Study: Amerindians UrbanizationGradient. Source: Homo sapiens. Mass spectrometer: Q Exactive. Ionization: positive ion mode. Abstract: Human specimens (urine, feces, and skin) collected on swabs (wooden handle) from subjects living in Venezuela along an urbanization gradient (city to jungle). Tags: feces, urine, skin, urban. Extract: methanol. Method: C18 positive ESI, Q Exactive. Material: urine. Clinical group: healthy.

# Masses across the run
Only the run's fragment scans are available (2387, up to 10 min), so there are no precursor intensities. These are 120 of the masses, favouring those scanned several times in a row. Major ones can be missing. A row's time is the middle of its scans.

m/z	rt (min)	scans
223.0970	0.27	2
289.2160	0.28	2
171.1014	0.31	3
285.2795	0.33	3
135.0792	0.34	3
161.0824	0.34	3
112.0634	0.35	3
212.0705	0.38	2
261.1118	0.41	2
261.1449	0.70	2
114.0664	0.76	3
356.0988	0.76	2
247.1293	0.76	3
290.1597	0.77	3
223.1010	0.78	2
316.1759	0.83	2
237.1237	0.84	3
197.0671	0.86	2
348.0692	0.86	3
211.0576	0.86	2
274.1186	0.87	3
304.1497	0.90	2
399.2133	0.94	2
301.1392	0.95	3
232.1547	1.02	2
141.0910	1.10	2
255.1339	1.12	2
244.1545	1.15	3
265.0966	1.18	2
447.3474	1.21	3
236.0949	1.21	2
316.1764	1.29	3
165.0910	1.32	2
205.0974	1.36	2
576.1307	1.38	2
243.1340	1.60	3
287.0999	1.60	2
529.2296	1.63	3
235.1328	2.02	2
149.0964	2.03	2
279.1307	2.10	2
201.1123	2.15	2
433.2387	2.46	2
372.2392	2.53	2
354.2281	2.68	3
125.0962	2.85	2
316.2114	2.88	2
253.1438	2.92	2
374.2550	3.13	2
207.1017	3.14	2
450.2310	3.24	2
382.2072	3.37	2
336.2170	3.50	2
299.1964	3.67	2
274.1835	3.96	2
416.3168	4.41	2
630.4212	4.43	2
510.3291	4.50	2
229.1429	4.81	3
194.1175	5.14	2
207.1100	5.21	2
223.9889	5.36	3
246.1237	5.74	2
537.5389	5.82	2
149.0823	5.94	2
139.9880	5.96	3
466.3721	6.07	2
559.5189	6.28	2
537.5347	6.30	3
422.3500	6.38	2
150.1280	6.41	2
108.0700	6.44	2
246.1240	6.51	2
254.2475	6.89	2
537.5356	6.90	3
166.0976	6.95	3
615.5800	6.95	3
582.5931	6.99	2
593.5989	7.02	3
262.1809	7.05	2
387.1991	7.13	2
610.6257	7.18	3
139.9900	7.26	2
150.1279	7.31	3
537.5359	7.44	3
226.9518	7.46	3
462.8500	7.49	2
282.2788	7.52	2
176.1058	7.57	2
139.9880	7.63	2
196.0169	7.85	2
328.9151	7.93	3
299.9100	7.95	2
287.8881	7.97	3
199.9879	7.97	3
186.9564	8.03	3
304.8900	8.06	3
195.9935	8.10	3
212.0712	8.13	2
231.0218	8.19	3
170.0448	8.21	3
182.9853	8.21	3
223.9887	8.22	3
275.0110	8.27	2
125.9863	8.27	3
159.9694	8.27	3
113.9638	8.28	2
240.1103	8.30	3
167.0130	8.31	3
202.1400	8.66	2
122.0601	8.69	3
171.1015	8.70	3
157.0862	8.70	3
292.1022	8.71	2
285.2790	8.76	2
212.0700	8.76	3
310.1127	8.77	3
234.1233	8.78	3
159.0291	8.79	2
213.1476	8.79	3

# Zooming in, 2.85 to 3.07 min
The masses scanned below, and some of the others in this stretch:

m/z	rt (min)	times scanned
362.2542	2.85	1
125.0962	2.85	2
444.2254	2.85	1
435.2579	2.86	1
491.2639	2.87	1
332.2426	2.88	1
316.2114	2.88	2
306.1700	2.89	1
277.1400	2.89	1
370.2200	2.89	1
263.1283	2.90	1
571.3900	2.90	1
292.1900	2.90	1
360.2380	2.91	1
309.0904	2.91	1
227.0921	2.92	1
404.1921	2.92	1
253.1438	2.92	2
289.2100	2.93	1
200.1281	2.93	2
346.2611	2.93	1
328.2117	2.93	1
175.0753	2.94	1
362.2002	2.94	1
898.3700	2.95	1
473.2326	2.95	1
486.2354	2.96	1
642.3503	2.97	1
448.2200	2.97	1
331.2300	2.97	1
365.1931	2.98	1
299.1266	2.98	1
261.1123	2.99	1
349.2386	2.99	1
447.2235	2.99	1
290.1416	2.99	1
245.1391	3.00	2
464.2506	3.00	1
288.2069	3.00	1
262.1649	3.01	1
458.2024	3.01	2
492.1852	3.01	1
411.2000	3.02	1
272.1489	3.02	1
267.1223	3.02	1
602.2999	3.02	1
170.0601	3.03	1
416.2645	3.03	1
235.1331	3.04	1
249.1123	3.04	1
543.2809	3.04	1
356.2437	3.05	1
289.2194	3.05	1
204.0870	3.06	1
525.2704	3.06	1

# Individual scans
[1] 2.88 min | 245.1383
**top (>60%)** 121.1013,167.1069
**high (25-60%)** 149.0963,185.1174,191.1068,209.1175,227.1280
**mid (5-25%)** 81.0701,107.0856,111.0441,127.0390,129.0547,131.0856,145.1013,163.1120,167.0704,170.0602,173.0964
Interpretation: Likely formula C12H20O5 ([M+H]+, ion C12H21O5+).
Peak assignments: 81.0701 = C6H9+ (C6H12O5 lost); 107.0856 = C8H11+ (C4H10O5 lost); 111.0441 = C6H7O2+ (C6H14O3 lost); 121.1013 = C9H13+ (C3H8O5 lost); 127.0390 = C6H7O3+ (C6H14O2 lost); 129.0547 = C6H9O3+ (C6H12O2 lost); 131.0856 = C10H11+; 145.1013 = C11H13+; 149.0963 = C10H13O+; 163.1120 = C11H15O+; 167.0704 = C9H11O3+; 167.1069 = C10H15O2+ (C2H6O3 lost); 173.0964 = C12H13O+; 185.1174 = C10H17O3+ (C2H4O2 lost); 191.1068 = C12H15O2+ (3 H2O lost); 209.1175 = C12H17O3+ (2 H2O lost); 227.1280 = C12H19O4+ (H2O lost)
Candidates for C12H20O5 [M+H]+, with the chance of each: 6-[5-(carboxymethyl)oxolan-2-yl]hexanoic acid, O=C(O)CCCCCC1CCC(CC(=O)O)O1 11%; none of these 89%

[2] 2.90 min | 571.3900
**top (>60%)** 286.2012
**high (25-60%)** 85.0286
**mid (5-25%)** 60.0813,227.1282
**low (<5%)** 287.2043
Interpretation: The ion at 286.2012 would be the monomer if this is a proton-bound dimer. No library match. Formula: undetermined. Fragments with one fitting formula: 85.0286 C4H5O2+, 60.0813 C3H10N+.

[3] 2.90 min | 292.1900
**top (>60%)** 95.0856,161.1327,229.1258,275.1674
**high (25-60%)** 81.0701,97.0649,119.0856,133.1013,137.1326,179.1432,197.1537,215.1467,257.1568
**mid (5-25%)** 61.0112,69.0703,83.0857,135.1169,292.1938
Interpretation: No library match. Formula: undetermined. Fragments with one fitting formula: 161.1327 C12H17+, 137.1326 C10H17+, 135.1169 C10H15+, 133.1013 C10H13+, 119.0856 C9H11+, 97.0649 C6H9O+, 95.0856 C7H11+, 83.0857 C6H11+, 81.0701 C6H9+, 69.0703 C5H9+.

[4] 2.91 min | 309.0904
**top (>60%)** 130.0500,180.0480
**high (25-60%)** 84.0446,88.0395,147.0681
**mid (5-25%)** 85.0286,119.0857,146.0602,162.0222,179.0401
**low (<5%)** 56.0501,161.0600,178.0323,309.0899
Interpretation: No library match. Candidate ion formulas, none certain: C14H17N2O4S+ 0.73. The first would be C14H16N2O4S as [M+H]+. If C14H17N2O4S+: assigned product ions: 180.0480 C9H10NOS+, 178.0323 C9H8NOS+, 162.0222 C5H8NO3S+, 146.0602 C9H8NO+, 130.0500 C5H8NO3+, 119.0857 C9H11+, 88.0395 C3H6NO2+, 85.0286 C4H5O2+, 84.0446 C4H6NO+, 56.0501 C3H6N+. Neutral losses: C5H7NO3 to 180.0480.

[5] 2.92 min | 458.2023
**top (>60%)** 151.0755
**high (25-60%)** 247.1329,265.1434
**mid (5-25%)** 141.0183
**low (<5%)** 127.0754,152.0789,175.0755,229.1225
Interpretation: Likely formula C21H28O10 ([M+NH4]+, ion C21H32NO10+). Likely class: Organooxygen compounds.
Peak assignments: 141.0183 = C6H5O4+; 151.0755 = C9H11O2+; 175.0755 = C11H11O2+; 247.1329 = C15H19O3+; 265.1434 = C15H21O4+ (C6H11NO6 lost)
Candidates for C21H28O10 [M+NH4]+, with the chance of each: gamma-CEHC glucuronide, Cc1c(OC2OC(C(=O)O)C(O)C(O)C2O)cc2c(c1C)OC(C)(CCC(=O)O)CC2 45%; none of these 55%

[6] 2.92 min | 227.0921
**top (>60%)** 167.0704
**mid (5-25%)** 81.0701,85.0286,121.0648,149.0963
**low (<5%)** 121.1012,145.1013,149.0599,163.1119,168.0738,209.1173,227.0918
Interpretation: Likely formula C11H14O5 ([M+H]+, ion C11H15O5+).
Peak assignments: 81.0701 = C6H9+ (C5H6O5 lost); 85.0286 = C4H5O2+ (C7H10O3 lost); 121.0648 = C8H9O+ (C3H6O4 lost); 121.1012 = C9H13+ (C2H2O5 lost); 149.0599 = C9H9O2+ (C2H6O3 lost); 149.0963 = C10H13O+ (CH2O4 lost); 167.0704 = C9H11O3+ (C2H4O2 lost); 227.0918 = C11H15O5+ (precursor)

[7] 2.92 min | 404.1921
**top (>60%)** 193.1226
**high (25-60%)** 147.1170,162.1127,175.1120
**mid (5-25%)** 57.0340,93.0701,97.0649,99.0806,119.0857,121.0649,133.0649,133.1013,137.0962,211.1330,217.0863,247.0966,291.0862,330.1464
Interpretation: Ion formula C18H30NO9+; adduct and structure open.
Peak assignments: 57.0340 = C3H5O+; 93.0701 = C7H9+; 97.0649 = C6H9O+; 99.0806 = C6H11O+; 119.0857 = C9H11+; 121.0649 = C8H9O+; 133.0649 = C9H9O+; 133.1013 = C10H13+; 137.0962 = C9H13O+; 147.1170 = C11H15+; 162.1127 = C7H16NO3+; 175.1120 = C12H15O+; 193.1226 = C12H17O2+; 211.1330 = C12H19O3+ (C6H11NO6 lost); 217.0863 = C13H13O3+; 291.0862 = C15H15O6+

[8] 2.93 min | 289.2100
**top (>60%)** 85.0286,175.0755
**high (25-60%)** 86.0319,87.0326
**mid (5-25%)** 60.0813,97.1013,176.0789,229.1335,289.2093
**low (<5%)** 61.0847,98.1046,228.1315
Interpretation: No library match. Formula: undetermined. Fragments with one fitting formula: 85.0286 C4H5O2+, 60.0813 C3H10N+.

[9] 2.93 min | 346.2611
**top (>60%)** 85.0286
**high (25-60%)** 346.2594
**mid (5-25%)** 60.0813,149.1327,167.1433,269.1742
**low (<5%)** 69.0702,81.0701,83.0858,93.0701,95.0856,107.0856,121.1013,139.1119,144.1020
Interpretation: Likely formula C18H35NO5 ([M+H]+, ion C18H36NO5+). Likely class: Fatty Acyls.
Peak assignments: 60.0813 = C3H10N+; 81.0701 = C6H9+; 83.0858 = C6H11+; 85.0286 = C4H5O2+; 149.1327 = C11H17+; 167.1433 = C11H19O+ (C7H17NO4 lost); 269.1742 = C15H25O4+; 346.2594 = C18H36NO5+ (precursor)

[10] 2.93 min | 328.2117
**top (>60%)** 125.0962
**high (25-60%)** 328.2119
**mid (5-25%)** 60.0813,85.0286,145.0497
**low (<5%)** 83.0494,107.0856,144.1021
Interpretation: Ion formula probably C17H30NO5+.
Peak assignments: 60.0813 = C3H10N+; 83.0494 = C5H7O+; 85.0286 = C4H5O2+; 125.0962 = C8H13O+; 145.0497 = C6H9O4+ (C11H21NO lost); 328.2119 = C17H30NO5+ (precursor)

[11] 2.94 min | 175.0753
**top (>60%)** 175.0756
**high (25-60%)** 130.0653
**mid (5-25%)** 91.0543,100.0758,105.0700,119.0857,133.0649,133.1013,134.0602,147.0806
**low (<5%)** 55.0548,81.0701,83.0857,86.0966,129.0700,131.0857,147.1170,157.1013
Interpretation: Ion formula probably C11H11O2+.

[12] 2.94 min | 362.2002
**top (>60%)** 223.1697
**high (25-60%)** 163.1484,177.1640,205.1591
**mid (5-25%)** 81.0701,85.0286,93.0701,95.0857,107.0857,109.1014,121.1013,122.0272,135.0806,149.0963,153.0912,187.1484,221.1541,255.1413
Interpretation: Likely formula C17H31NO5S ([M+H]+, ion C17H32NO5S+).
Peak assignments: 81.0701 = C6H9+; 85.0286 = C4H5O2+; 93.0701 = C7H9+; 95.0857 = C7H11+; 107.0857 = C8H11+; 109.1014 = C8H13+; 121.1013 = C9H13+; 122.0272 = C3H8NO2S+; 135.0806 = C9H11O+; 149.0963 = C10H13O+; 153.0912 = C9H13O2+; 163.1484 = C12H19+ (C5H13NO5S lost); 177.1640 = C13H21+ (C4H11NO5S lost); 187.1484 = C14H19+; 205.1591 = C14H21O+; 221.1541 = C14H21O2+; 223.1697 = C14H23O2+ (C3H9NO3S lost); 255.1413 = C14H23O2S+ (C3H9NO3 lost)

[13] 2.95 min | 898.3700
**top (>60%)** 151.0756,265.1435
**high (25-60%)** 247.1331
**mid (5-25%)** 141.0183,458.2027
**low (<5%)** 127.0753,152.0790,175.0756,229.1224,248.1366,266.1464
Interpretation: Appears at about the same time as scan 5, and the two masses fit one molecule, C21H28O10, as [M+NH4]+ there and [2M+NH4]+ here. The ion is then C42H60NO20+.
Peak assignments: 127.0753 = C7H11O2+; 141.0183 = C6H5O4+; 151.0756 = C9H11O2+; 175.0756 = C11H11O2+; 247.1331 = C15H19O3+; 265.1435 = C15H21O4+; 458.2027 = C21H32NO10+

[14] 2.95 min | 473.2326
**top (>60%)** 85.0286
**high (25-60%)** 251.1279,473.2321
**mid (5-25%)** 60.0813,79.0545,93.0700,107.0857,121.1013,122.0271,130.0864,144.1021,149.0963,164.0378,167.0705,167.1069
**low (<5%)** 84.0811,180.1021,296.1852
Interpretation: Ion formula probably C22H37N2O7S+.
Peak assignments: 60.0813 = C3H10N+; 79.0545 = C6H7+; 85.0286 = C4H5O2+; 93.0700 = C7H9+; 107.0857 = C8H11+; 121.1013 = C9H13+; 122.0271 = C3H8NO2S+; 130.0864 = C6H12NO2+; 144.1021 = C7H14NO2+; 149.0963 = C10H13O+; 164.0378 = C5H10NO3S+; 167.0705 = C9H11O3+; 167.1069 = C10H15O2+; 251.1279 = C14H19O4+; 296.1852 = C16H26NO4+ (C6H11NO3S lost); 473.2321 = C22H37N2O7S+ (precursor)
Candidates for C22H36N2O7S [M+H]+, with the chance of each: CCC=CCC=CC(CC(=O)OC(CC(=O)[O-])C[N+](C)(C)C)SCC(NC(C)=O)C(=O)O (in silico) 13%; none of these 87%

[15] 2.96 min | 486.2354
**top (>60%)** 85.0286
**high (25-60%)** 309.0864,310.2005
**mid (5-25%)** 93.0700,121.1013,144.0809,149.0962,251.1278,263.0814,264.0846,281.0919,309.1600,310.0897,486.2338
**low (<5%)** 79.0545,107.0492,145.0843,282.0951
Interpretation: Ion formula probably C23H36NO10+. This scan alone may not settle the call.
Peak assignments: 79.0545 = C6H7+; 85.0286 = C4H5O2+; 93.0700 = C7H9+; 121.1013 = C9H13+; 144.0809 = C10H10N+; 149.0962 = C10H13O+; 251.1278 = C14H19O4+; 309.0864 = C14H15NO7+•; 310.2005 = C17H28NO4+ (C6H8O6 lost); 486.2338 = C23H36NO10+ (precursor)

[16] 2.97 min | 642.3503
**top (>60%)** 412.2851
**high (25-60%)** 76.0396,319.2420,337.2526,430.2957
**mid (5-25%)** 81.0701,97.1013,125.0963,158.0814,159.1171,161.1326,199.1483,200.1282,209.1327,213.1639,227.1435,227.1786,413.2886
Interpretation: [M+H]+ of C32H51NO12; a weak lead is CC(CCC(=O)NCC(=O)O)C1CCC2C3C(O)CC4CC(OC5OC(C(=O)O)C(O)C(O)C5O)CCC4(C)C3CC(O)C12C or something close to it. Likely class: Steroids and steroid derivatives.
Peak assignments: 76.0396 = C2H6NO2+; 81.0701 = C6H9+; 97.1013 = C7H13+; 125.0963 = C8H13O+; 158.0814 = C7H12NO3+; 159.1171 = C12H15+; 161.1326 = C12H17+; 199.1483 = C15H19+; 200.1282 = C10H18NO3+; 209.1327 = C16H17+; 213.1639 = C16H21+; 227.1435 = C16H19O+; 227.1786 = C17H23+; 319.2420 = C24H31+; 337.2526 = C24H33O+; 412.2851 = C26H38NO3+; 430.2957 = C26H40NO4+
Candidates for C32H51NO12 [M+H]+, with the chance of each: CC(CCC(=O)NCC(=O)O)C1CCC2C3C(O)CC4CC(OC5OC(C(=O)O)C(O)C(O)C5O)CCC4(C)C3CC(O)C12C 13%; CC(CCC(=O)NCC(=O)O)C1CCC2C3CCC4CC(OC5OC(C(=O)O)C(O)C(O)C5O)CC(O)C4(C)C3CC(O)C12C 4%; CC(CCC(=O)NCC(=O)O)C1CCC2C3C(O)CC4CC(O)CCC4(C)C3CC(OC3OC(C(=O)O)C(O)C(O)C3O)C12C (in silico) 3%; none of these 80%

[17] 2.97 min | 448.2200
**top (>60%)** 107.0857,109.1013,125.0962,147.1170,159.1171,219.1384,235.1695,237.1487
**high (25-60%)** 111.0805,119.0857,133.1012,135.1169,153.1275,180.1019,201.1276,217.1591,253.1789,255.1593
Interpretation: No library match. Candidate ion formulas, none certain: C20H34NO10+ 0.20. Fragments with one fitting formula: 159.1171 C12H15+, 147.1170 C11H15+, 135.1169 C10H15+, 133.1012 C10H13+, 119.0857 C9H11+, 109.1013 C8H13+, 107.0857 C8H11+.

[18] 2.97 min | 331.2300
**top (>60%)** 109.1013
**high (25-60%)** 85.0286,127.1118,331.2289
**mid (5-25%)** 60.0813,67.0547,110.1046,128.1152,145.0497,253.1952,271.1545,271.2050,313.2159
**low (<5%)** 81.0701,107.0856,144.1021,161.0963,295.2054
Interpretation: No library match. Formula: undetermined. Fragments with one fitting formula: 109.1013 C8H13+, 85.0286 C4H5O2+, 67.0547 C5H7+, 60.0813 C3H10N+.

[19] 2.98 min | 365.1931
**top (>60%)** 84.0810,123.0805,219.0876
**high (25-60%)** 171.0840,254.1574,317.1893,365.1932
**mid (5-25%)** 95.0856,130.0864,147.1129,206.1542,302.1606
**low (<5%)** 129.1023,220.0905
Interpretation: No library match. Candidate ion formulas, none certain: C16H33N2O3S2+ 0.74; C16H25N6O4+ 0.10. The first would be C16H32N2O3S2 as [M+H]+. If C16H33N2O3S2+: fragments: 317.1893 C15H29N2O3S+, 302.1606 C15H28NOS2+, 254.1574 C14H24NOS+, 219.0876 C10H19OS2+, 206.1542 C13H20NO+, 171.0840 C9H15OS+, 147.1129 C6H15N2O2+, 130.0864 C6H12NO2+, 129.1023 C6H13N2O+, 123.0805 C8H11O+, 95.0856 C7H11+, 84.0810 C5H10N+. Neutral losses: CH4S to 317.1893.

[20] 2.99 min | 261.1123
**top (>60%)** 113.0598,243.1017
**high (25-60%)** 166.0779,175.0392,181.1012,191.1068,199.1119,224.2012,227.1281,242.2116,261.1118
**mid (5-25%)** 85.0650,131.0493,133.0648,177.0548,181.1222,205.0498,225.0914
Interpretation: Ion formula C15H17O4+; adduct and structure open.
Peak assignments: 85.0650 = C5H9O+ (C10H8O3 lost); 113.0598 = C6H9O2+ (C9H8O2 lost); 131.0493 = C9H7O+ (C6H10O3 lost); 133.0648 = C9H9O+ (C6H8O3 lost); 166.0779 = C13H10+•; 175.0392 = C10H7O3+ (C5H10O lost); 177.0548 = C10H9O3+ (C5H8O lost); 181.1012 = C14H13+ (CH4O4 lost); 191.1068 = C12H15O2+ (C3H2O2 lost); 199.1119 = C14H15O+ (CH2O3 lost); 205.0498 = C11H9O4+ (C4H8 lost); 225.0914 = C15H13O2+ (2 H2O lost); 243.1017 = C15H15O3+ (H2O lost); 261.1118 = C15H17O4+ (precursor)

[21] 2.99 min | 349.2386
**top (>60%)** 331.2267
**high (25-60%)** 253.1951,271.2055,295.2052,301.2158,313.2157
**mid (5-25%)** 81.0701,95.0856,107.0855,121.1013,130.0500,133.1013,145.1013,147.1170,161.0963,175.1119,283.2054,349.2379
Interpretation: Tentatively Alfadolone, CC12CC(=O)C3C(CCC4CC(O)CCC43C)C1CCC2C(=O)CO (C21H32O4, [M+H]+). Likely class: Steroids and steroid derivatives.
Peak assignments: 81.0701 = C6H9+; 95.0856 = C7H11+; 107.0855 = C8H11+; 121.1013 = C9H13+; 133.1013 = C10H13+; 145.1013 = C11H13+; 147.1170 = C11H15+; 161.0963 = C11H13O+ (C10H20O3 lost); 175.1119 = C12H15O+ (C9H18O3 lost); 253.1951 = C19H25+; 271.2055 = C19H27O+ (C2H6O3 lost); 283.2054 = C20H27O+; 295.2052 = C21H27O+ (3 H2O lost); 301.2158 = C20H29O2+ (CH4O2 lost); 313.2157 = C21H29O2+ (2 H2O lost); 331.2267 = C21H31O3+ (H2O lost); 349.2379 = C21H33O4+ (precursor)
Candidates for C21H32O4 [M+H]+, with the chance of each: Alfadolone, CC12CC(=O)C3C(CCC4CC(O)CCC43C)C1CCC2C(=O)CO 53%; CC(=O)C1(O)CCC2C3CCC4CC(O)CCC4(C)C3C(=O)CC21C 19%; CC12CCC3C(CCC4=CC(=O)CC(O)C43C)C1CCC2C(O)CO 5%; CC(=O)C1CCC2C3CCC4CC(O)C(O)CC4(C)C3C(=O)CC12C 3%; none of these 20%

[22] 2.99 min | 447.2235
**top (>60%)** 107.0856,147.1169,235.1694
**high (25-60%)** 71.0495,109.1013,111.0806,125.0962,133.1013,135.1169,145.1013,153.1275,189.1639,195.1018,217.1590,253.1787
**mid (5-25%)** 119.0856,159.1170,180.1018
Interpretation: Ion formula C21H35O10+; adduct and structure open.
Peak assignments: 71.0495 = C4H7O+; 107.0856 = C8H11+; 109.1013 = C8H13+; 111.0806 = C7H11O+; 119.0856 = C9H11+; 125.0962 = C8H13O+; 133.1013 = C10H13+; 135.1169 = C10H15+; 145.1013 = C11H13+; 147.1169 = C11H15+; 153.1275 = C10H17O+; 159.1170 = C12H15+; 189.1639 = C14H21+; 195.1018 = C11H15O3+; 217.1590 = C15H21O+; 235.1694 = C15H23O2+

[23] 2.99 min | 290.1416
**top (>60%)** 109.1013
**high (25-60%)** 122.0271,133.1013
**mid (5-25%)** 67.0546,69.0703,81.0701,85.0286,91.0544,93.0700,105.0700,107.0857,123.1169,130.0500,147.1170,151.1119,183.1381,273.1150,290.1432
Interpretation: Likely formula C13H23NO4S ([M+H]+, ion C13H24NO4S+). Likely class: Carboxylic acids and derivatives.
Peak assignments: 67.0546 = C5H7+; 69.0703 = C5H9+; 81.0701 = C6H9+; 85.0286 = C4H5O2+; 91.0544 = C7H7+; 93.0700 = C7H9+ (C6H15NO4S lost); 105.0700 = C8H9+; 107.0857 = C8H11+ (C5H13NO4S lost); 109.1013 = C8H13+ (C5H11NO4S lost); 122.0271 = C3H8NO2S+ (C10H16O2 lost); 123.1169 = C9H15+ (C4H9NO4S lost); 130.0500 = C5H8NO3+ (C8H16OS lost); 133.1013 = C10H13+; 147.1170 = C11H15+; 151.1119 = C10H15O+ (C3H9NO3S lost); 183.1381 = C11H19O2+ (C2H5NO2S lost); 273.1150 = C13H21O4S+ (NH3 lost); 290.1432 = C13H24NO4S+ (precursor)

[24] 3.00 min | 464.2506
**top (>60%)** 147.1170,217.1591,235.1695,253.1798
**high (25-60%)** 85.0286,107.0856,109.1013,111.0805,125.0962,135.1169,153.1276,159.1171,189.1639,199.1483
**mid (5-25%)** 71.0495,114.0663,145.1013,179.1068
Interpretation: Likely formula C21H34O10 ([M+NH4]+, ion C21H38NO10+).
Peak assignments: 71.0495 = C4H7O+; 85.0286 = C4H5O2+; 107.0856 = C8H11+; 109.1013 = C8H13+; 111.0805 = C7H11O+; 125.0962 = C8H13O+; 135.1169 = C10H15+; 145.1013 = C11H13+; 147.1170 = C11H15+; 153.1276 = C10H17O+; 159.1171 = C12H15+; 179.1068 = C11H15O2+; 189.1639 = C14H21+; 199.1483 = C15H19+; 217.1591 = C15H21O+; 235.1695 = C15H23O2+; 253.1798 = C15H25O3+

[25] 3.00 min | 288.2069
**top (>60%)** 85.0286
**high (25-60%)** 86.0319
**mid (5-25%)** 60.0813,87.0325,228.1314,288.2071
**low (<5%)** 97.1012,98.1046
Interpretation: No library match. Formula: undetermined. Fragments with one fitting formula: 85.0286 C4H5O2+, 60.0813 C3H10N+.

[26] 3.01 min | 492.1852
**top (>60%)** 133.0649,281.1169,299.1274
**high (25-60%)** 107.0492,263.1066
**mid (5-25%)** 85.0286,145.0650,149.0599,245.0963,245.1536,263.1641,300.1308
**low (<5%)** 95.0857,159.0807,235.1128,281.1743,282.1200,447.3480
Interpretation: [M+NH4]+ of C24H26O10; a weak lead is Enterolactone 3''-glucuronide, O=C1OCC(Cc2cccc(OC3OC(C(=O)O)C(O)C(O)C3O)c2)C1Cc1cccc(O)c1 or something close to it. Likely class: Lignan glycosides.
Peak assignments: 85.0286 = C4H5O2+; 107.0492 = C7H7O+; 133.0649 = C9H9O+; 145.0650 = C10H9O+; 149.0599 = C9H9O2+; 235.1128 = C17H15O+; 245.0963 = C18H13O+; 245.1536 = C16H21O2+; 263.1066 = C18H15O2+; 263.1641 = C16H23O3+; 281.1169 = C18H17O3+; 299.1274 = C18H19O4+ (C6H11NO6 lost)
Candidates for C24H26O10 [M+NH4]+, with the chance of each: Enterolactone 3''-glucuronide, O=C1OCC(Cc2cccc(OC3OC(C(=O)O)C(O)C(O)C3O)c2)C1Cc1cccc(O)c1 26%; Enterolactone 3'-glucuronide, O=C1OCC(Cc2cccc(O)c2)C1Cc1cccc(OC2OC(C(=O)O)C(O)C(O)C2O)c1 24%; none of these 50%

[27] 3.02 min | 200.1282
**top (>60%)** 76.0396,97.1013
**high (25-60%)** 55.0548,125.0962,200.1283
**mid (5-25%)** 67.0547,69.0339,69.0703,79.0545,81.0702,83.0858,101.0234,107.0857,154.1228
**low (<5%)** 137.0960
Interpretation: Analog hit: 3-hydroxynonanoyl glycine | CCCCCCC(O)CC(=O)NCC(=O)O | [M+H-H2O]+ | delta -14.0157 | -CH2. That gives C10H18NO3+. The scaffold is a hypothesis.
Peak assignments: 55.0548 = C4H7+ (C6H11NO3 lost); 67.0547 = C5H7+ (C5H11NO3 lost); 69.0339 = C4H5O+ (C6H13NO2 lost); 69.0703 = C5H9+ (C5H9NO3 lost); 76.0396 = C2H6NO2+ (C8H12O lost); 79.0545 = C6H7+ (C4H11NO3 lost); 81.0702 = C6H9+ (C4H9NO3 lost); 83.0858 = C6H11+ (C4H7NO3 lost); 97.1013 = C7H13+ (C3H5NO3 lost); 107.0857 = C8H11+ (C2H7NO3 lost); 125.0962 = C8H13O+ (C2H5NO2 lost); 154.1228 = C9H16NO+ (CH2O2 lost); 200.1283 = C10H18NO3+ (precursor)

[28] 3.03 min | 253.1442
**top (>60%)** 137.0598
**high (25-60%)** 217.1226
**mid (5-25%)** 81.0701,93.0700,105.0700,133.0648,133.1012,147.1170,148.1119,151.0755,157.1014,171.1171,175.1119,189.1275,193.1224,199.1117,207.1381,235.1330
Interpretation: Ion formula C14H21O4+; adduct and structure open.
Peak assignments: 81.0701 = C6H9+ (C8H12O4 lost); 93.0700 = C7H9+ (C7H12O4 lost); 105.0700 = C8H9+ (C6H12O4 lost); 133.0648 = C9H9O+ (C5H12O3 lost); 133.1012 = C10H13+ (C4H8O4 lost); 137.0598 = C8H9O2+ (C6H12O2 lost); 147.1170 = C11H15+ (C3H6O4 lost); 151.0755 = C9H11O2+ (C5H10O2 lost); 157.1014 = C12H13+; 171.1171 = C13H15+; 175.1119 = C12H15O+ (C2H6O3 lost); 189.1275 = C13H17O+ (CH2O2 + H2O lost); 193.1224 = C12H17O2+ (C2H4O2 lost); 199.1117 = C14H15O+ (3 H2O lost); 207.1381 = C13H19O2+ (CH2O2 lost); 217.1226 = C14H17O2+ (2 H2O lost); 235.1330 = C14H19O3+ (H2O lost)

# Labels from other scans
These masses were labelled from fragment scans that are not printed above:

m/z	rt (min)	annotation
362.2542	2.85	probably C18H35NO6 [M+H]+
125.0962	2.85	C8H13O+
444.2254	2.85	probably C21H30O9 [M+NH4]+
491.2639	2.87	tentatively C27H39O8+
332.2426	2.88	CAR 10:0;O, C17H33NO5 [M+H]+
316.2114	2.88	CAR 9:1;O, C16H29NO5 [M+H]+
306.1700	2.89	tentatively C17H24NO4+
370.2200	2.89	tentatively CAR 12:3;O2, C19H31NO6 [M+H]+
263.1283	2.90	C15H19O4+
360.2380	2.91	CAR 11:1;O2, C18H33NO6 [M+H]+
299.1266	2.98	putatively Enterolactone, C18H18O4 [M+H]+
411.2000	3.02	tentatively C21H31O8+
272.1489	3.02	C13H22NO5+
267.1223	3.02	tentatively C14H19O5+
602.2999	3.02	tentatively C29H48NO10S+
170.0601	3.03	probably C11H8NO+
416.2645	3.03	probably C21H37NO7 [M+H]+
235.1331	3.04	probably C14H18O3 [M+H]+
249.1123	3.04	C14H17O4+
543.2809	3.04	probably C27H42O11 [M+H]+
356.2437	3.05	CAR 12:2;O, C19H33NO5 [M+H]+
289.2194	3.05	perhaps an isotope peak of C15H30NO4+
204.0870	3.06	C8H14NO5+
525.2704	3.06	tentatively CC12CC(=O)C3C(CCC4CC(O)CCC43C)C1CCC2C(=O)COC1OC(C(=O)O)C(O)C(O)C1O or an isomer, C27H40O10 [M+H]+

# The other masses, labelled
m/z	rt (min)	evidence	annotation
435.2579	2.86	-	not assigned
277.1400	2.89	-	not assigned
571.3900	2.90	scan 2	not assigned
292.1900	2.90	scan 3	not assigned
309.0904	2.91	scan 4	not assigned
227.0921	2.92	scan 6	probably C11H14O5 [M+H]+
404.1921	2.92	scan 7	C18H30NO9+
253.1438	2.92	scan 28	C14H21O4+
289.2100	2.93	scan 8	not assigned
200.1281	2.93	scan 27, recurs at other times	C10H18NO3+ (perhaps background, or a peak's tail)
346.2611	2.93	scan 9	probably C18H35NO5 [M+H]+
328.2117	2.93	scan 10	tentatively C17H30NO5+
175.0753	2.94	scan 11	tentatively C11H11O2+
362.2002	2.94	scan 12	probably C17H31NO5S [M+H]+
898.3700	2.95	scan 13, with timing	probably [2M+NH4]+ of the molecule that gives 458.2024 (C21H28O10)
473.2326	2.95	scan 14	tentatively C22H37N2O7S+
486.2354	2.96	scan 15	tentatively C23H36NO10+
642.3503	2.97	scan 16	tentatively CC(CCC(=O)NCC(=O)O)C1CCC2C3C(O)CC4CC(OC5OC(C(=O)O)C(O)C(O)C5O)CCC4(C)C3CC(O)C12C or an isomer, C32H51NO12 [M+H]+
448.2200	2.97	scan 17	not assigned
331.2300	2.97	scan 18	not assigned
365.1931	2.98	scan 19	not assigned
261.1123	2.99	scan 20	C15H17O4+
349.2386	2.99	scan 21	tentatively Alfadolone, C21H32O4 [M+H]+
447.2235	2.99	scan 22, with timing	probably [M+H]+ of the molecule that gives 464.2506 (C21H34O10)
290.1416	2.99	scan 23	probably C13H23NO4S [M+H]+
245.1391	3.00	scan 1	probably C12H20O5 [M+H]+
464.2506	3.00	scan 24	probably C21H34O10 [M+NH4]+
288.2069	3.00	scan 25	not assigned
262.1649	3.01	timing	probably [M+NH4]+ of the molecule that gives 245.1391 (C12H20O5)
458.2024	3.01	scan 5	probably C21H28O10 [M+NH4]+
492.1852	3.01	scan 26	tentatively Enterolactone 3''-glucuronide or an isomer, C24H26O10 [M+NH4]+

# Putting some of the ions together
- At 3.00 min, 2 masses probably come from one molecule, C12H20O5: 245.1391 [M+H]+ and 262.1649 [M+NH4]+.
- At 3.00 min, 2 masses probably come from one molecule, C21H34O10: 464.2506 [M+NH4]+ and 447.2235 [M+H]+.
- At 3.01 min, 2 masses probably come from one molecule, C21H28O10: 458.2024 [M+NH4]+ and 898.3700 [2M+NH4]+.